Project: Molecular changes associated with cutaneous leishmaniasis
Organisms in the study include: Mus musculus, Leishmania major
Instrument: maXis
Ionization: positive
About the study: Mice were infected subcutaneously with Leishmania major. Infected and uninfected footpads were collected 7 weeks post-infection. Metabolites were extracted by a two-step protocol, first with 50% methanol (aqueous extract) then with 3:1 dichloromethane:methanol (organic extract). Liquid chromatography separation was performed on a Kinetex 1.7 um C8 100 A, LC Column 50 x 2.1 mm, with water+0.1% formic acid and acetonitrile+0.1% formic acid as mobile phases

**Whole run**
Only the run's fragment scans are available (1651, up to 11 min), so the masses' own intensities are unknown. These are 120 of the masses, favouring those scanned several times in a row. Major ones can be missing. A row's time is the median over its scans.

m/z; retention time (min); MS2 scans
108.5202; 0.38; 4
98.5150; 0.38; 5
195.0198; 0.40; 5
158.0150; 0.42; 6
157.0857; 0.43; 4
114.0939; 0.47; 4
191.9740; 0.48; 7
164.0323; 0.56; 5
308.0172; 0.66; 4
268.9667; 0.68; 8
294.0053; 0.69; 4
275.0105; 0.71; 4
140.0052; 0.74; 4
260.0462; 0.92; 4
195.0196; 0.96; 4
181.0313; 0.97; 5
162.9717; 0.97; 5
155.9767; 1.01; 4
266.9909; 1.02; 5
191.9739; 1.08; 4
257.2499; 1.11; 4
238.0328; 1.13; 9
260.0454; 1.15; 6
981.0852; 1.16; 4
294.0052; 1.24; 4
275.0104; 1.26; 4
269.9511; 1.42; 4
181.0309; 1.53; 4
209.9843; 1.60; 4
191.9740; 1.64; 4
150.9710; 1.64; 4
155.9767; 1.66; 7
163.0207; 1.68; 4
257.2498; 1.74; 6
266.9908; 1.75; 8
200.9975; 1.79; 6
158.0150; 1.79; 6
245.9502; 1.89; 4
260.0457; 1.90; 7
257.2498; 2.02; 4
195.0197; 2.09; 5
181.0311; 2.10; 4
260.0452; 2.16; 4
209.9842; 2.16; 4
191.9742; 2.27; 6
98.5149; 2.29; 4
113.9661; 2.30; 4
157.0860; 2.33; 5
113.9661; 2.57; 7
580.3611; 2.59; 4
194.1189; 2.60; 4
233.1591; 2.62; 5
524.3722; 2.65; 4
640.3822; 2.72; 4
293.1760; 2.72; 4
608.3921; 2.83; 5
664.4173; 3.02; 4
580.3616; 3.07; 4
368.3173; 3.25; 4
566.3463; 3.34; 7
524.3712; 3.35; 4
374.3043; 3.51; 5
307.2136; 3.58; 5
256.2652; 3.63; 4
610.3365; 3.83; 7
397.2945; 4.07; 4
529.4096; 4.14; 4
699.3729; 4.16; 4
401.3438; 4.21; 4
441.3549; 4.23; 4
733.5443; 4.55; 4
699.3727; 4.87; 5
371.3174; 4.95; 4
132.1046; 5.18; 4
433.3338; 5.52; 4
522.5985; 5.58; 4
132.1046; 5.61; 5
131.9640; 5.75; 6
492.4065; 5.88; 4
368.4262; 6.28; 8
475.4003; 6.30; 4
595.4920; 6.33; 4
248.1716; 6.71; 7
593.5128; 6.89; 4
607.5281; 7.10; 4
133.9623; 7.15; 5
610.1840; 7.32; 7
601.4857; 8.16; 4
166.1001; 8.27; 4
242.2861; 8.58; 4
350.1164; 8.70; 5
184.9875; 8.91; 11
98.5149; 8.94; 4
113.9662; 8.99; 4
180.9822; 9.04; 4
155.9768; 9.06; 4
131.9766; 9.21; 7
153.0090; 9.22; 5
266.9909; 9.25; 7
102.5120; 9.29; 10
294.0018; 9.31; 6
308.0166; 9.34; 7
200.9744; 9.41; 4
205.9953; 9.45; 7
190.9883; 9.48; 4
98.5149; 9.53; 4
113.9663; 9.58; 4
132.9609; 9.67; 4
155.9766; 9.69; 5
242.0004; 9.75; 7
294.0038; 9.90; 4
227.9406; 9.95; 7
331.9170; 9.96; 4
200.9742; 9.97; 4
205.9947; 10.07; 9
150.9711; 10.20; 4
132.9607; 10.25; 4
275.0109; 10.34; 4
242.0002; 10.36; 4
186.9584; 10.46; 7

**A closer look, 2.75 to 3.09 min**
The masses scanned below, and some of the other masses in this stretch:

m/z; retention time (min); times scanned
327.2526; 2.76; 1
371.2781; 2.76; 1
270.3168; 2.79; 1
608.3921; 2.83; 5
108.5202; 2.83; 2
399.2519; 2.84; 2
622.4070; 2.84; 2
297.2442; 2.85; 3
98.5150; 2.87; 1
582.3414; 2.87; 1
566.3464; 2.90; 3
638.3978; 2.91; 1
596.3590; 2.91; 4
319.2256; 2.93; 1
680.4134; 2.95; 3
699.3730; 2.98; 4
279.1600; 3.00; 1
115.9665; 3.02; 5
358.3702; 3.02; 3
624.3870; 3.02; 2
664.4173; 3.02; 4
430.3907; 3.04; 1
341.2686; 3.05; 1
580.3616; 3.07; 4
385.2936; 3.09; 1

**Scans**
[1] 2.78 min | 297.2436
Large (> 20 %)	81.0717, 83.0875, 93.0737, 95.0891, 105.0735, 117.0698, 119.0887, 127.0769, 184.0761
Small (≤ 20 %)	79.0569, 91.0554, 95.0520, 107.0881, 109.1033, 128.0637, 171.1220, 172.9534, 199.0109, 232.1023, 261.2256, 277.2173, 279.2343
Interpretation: Ion formula probably C18H33O3+. Some main peaks are unassigned, so the spectrum may be mixed.

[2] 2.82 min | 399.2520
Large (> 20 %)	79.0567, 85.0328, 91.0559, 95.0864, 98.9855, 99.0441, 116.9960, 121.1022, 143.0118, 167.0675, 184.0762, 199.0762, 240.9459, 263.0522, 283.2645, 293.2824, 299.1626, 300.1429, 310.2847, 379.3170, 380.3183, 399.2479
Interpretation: No confident formula. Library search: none.

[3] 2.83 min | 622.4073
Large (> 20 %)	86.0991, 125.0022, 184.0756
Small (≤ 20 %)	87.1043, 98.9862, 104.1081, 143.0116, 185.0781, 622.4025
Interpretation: C31H61NO9P+; most likely C31H61NO9P as [M]+. No structure assigned. Likely class: Glycerophospholipids.

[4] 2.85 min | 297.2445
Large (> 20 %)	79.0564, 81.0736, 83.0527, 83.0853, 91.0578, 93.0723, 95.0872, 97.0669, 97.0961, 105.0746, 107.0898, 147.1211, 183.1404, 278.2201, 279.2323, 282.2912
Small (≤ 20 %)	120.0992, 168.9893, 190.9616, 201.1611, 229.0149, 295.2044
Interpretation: Ion formula probably C18H33O3+. Some main peaks are unassigned, so the spectrum may be mixed.

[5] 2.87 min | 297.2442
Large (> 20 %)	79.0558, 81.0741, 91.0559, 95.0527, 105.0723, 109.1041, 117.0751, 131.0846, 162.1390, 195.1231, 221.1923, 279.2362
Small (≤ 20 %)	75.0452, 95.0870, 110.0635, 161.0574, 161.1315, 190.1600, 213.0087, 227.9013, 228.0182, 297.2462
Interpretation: Ion formula probably C18H33O3+. Some main peaks are unassigned, so the spectrum may be mixed.

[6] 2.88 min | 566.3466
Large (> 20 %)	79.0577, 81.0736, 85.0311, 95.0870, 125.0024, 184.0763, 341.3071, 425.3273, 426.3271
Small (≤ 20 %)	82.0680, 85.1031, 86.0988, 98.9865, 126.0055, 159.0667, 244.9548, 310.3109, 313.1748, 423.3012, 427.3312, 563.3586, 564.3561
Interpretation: Composition C27H53NO9P+; not identified further.
Annotated peaks: 425.3273 C25H45O5+ | 423.3012 C25H44O3P+ | 341.3071 C21H41O3+ | 310.3109 C20H40NO+ | 184.0763 C12H10NO+ | 159.0667 C7H11O4+ | 95.0870 C7H11+ | 85.1031 C6H13+

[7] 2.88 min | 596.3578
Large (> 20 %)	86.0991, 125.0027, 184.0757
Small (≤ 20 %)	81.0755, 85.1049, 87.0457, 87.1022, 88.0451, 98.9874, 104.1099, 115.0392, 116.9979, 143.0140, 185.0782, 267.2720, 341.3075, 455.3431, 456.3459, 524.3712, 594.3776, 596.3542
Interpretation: Ion formula probably C28H55NO10P+.
Annotated peaks: 596.3542 precursor | 341.3075 C21H41O3+ | 87.0457 C4H7O2+

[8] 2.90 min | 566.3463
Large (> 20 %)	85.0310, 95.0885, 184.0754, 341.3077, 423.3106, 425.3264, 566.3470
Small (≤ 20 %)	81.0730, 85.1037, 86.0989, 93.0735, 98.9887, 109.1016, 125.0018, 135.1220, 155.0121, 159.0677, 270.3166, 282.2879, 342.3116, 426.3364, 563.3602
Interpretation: Composition C27H53NO9P+; not identified further.
Annotated peaks: 566.3470 precursor | 426.3364 C21H49NO5P+ | 425.3264 C25H45O5+ | 423.3106 C25H43O5+ | 341.3077 C21H41O3+ | 270.3166 C18H40N+ | 125.0018 C2H6O4P+ | 109.1016 C8H13+

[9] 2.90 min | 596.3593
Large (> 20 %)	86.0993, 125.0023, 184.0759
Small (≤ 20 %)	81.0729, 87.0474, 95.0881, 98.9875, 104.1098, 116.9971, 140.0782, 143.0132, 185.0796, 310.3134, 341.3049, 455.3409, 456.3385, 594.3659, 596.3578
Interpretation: Ion formula probably C28H55NO10P+.
Annotated peaks: 596.3578 precursor | 455.3409 C26H47O6+ | 341.3049 C21H41O3+ | 184.0759 C12H10NO+

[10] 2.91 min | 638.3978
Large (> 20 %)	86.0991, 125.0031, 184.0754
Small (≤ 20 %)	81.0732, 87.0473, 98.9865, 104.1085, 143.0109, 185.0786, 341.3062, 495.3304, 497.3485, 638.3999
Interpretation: Tentatively the lipid PC 23:1;O2 (C31H60NO10P, [M+H]+).
Annotated peaks: 638.3999 precursor | 341.3062 C21H41O3+

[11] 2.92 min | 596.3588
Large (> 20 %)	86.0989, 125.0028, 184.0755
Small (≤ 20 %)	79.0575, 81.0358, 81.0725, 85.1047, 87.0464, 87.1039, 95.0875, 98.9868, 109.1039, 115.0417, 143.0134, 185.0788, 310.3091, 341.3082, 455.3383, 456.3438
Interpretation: Ion formula probably C28H55NO10P+. Likely class: Glycerophospholipids.
Annotated peaks: 455.3383 C26H47O6+ | 341.3082 C21H41O3+

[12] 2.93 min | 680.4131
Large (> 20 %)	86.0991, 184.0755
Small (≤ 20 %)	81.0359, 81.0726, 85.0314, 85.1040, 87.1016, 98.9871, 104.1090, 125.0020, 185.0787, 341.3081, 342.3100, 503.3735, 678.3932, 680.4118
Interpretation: Ion formula probably C33H63NO11P+.

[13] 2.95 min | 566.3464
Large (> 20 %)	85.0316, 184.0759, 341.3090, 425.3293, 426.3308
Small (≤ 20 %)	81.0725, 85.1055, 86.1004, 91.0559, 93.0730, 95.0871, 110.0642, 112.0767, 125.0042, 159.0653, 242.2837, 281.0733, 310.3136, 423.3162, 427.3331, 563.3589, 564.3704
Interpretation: Composition C27H53NO9P+; not identified further.
Annotated peaks: 425.3293 C25H45O5+ | 423.3162 C25H43O5+ | 310.3136 C20H40NO+ | 242.2837 C16H36N+ | 184.0759 C12H10NO+ | 159.0653 C7H11O4+ | 95.0871 C7H11+

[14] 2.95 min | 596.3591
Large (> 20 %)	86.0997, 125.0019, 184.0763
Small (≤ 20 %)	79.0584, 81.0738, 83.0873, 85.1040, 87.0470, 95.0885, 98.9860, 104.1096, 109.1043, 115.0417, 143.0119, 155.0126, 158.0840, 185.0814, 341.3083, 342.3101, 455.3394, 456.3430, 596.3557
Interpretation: Ion formula probably C28H55NO10P+.
Annotated peaks: 596.3557 precursor | 455.3394 C26H47O6+ | 341.3083 C21H41O3+ | 184.0763 C12H10NO+ | 98.9860 H4O4P+

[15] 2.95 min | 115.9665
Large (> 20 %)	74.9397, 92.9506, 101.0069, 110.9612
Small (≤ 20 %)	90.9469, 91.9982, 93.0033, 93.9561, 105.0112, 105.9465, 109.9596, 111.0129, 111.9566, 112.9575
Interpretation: Likely inorganic or metal-containing ion.

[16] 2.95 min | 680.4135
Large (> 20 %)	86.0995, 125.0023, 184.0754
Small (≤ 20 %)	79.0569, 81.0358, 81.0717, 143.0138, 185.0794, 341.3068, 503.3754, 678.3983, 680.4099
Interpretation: Ion formula probably C33H63NO11P+.
Annotated peaks: 680.4099 precursor | 341.3068 C21H41O3+

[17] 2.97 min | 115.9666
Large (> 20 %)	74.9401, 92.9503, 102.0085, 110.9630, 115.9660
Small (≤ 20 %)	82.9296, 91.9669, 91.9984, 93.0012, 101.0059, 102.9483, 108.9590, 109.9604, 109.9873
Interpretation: Likely inorganic or metal-containing ion.

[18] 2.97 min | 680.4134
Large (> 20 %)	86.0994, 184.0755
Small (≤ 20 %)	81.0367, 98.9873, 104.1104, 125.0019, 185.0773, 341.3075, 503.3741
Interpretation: Ion formula probably C33H63NO11P+.

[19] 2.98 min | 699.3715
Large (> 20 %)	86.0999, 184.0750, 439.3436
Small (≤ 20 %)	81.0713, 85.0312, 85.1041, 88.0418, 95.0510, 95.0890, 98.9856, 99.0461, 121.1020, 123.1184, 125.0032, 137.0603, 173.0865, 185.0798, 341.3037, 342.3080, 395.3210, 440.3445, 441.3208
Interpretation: No confident formula. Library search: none.

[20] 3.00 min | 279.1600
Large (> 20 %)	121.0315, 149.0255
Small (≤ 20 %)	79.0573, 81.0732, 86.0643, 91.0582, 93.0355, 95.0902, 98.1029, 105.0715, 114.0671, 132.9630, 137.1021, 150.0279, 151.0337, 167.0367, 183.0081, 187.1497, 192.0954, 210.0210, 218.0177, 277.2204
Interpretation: C16H23O4+; most likely C16H22O4 as [M+H]+. No structure assigned. Some main peaks are unassigned, so the spectrum may be mixed.

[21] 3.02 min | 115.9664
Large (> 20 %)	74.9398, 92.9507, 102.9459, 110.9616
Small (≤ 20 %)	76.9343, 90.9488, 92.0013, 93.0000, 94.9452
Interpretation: Likely inorganic or metal-containing ion.

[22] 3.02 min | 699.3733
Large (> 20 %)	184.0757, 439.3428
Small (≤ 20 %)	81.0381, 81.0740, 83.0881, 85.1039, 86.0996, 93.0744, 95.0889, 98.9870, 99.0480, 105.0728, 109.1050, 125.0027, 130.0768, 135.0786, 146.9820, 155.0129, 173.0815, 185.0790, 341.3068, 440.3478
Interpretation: Formula candidates: C41H49F2N4O4+, score 0.44; C38H50F3N4O5+, score 0.41. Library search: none.

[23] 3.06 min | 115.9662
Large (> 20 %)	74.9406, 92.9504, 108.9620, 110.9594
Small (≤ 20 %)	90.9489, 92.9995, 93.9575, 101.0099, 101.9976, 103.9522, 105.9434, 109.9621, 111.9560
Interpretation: Likely inorganic or metal-containing ion.

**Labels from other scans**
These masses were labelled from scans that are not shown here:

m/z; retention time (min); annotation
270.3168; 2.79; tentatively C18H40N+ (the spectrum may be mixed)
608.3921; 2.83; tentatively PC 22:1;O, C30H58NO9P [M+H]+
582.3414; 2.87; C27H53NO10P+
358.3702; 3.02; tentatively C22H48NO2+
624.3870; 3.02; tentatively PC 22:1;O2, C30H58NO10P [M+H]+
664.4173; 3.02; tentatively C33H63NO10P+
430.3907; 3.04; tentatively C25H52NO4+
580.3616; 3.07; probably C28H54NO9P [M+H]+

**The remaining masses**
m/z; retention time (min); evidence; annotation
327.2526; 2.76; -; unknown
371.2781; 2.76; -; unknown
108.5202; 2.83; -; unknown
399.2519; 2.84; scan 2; unknown
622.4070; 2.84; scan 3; probably C31H61NO9P [M]+
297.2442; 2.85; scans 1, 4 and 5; tentatively C18H33O3+ (the spectrum may be mixed)
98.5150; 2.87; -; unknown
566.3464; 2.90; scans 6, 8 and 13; C27H53NO9P+
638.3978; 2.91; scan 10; tentatively PC 23:1;O2, C31H60NO10P [M+H]+
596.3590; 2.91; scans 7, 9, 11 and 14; tentatively C28H55NO10P+
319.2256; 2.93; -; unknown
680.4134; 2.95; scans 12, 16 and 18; tentatively C33H63NO11P+
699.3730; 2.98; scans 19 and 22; unknown
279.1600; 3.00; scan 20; probably C16H22O4 [M+H]+ (the spectrum may be mixed)
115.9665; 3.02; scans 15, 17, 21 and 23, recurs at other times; probably an inorganic or metal-containing ion (perhaps background, or a peak's tail)
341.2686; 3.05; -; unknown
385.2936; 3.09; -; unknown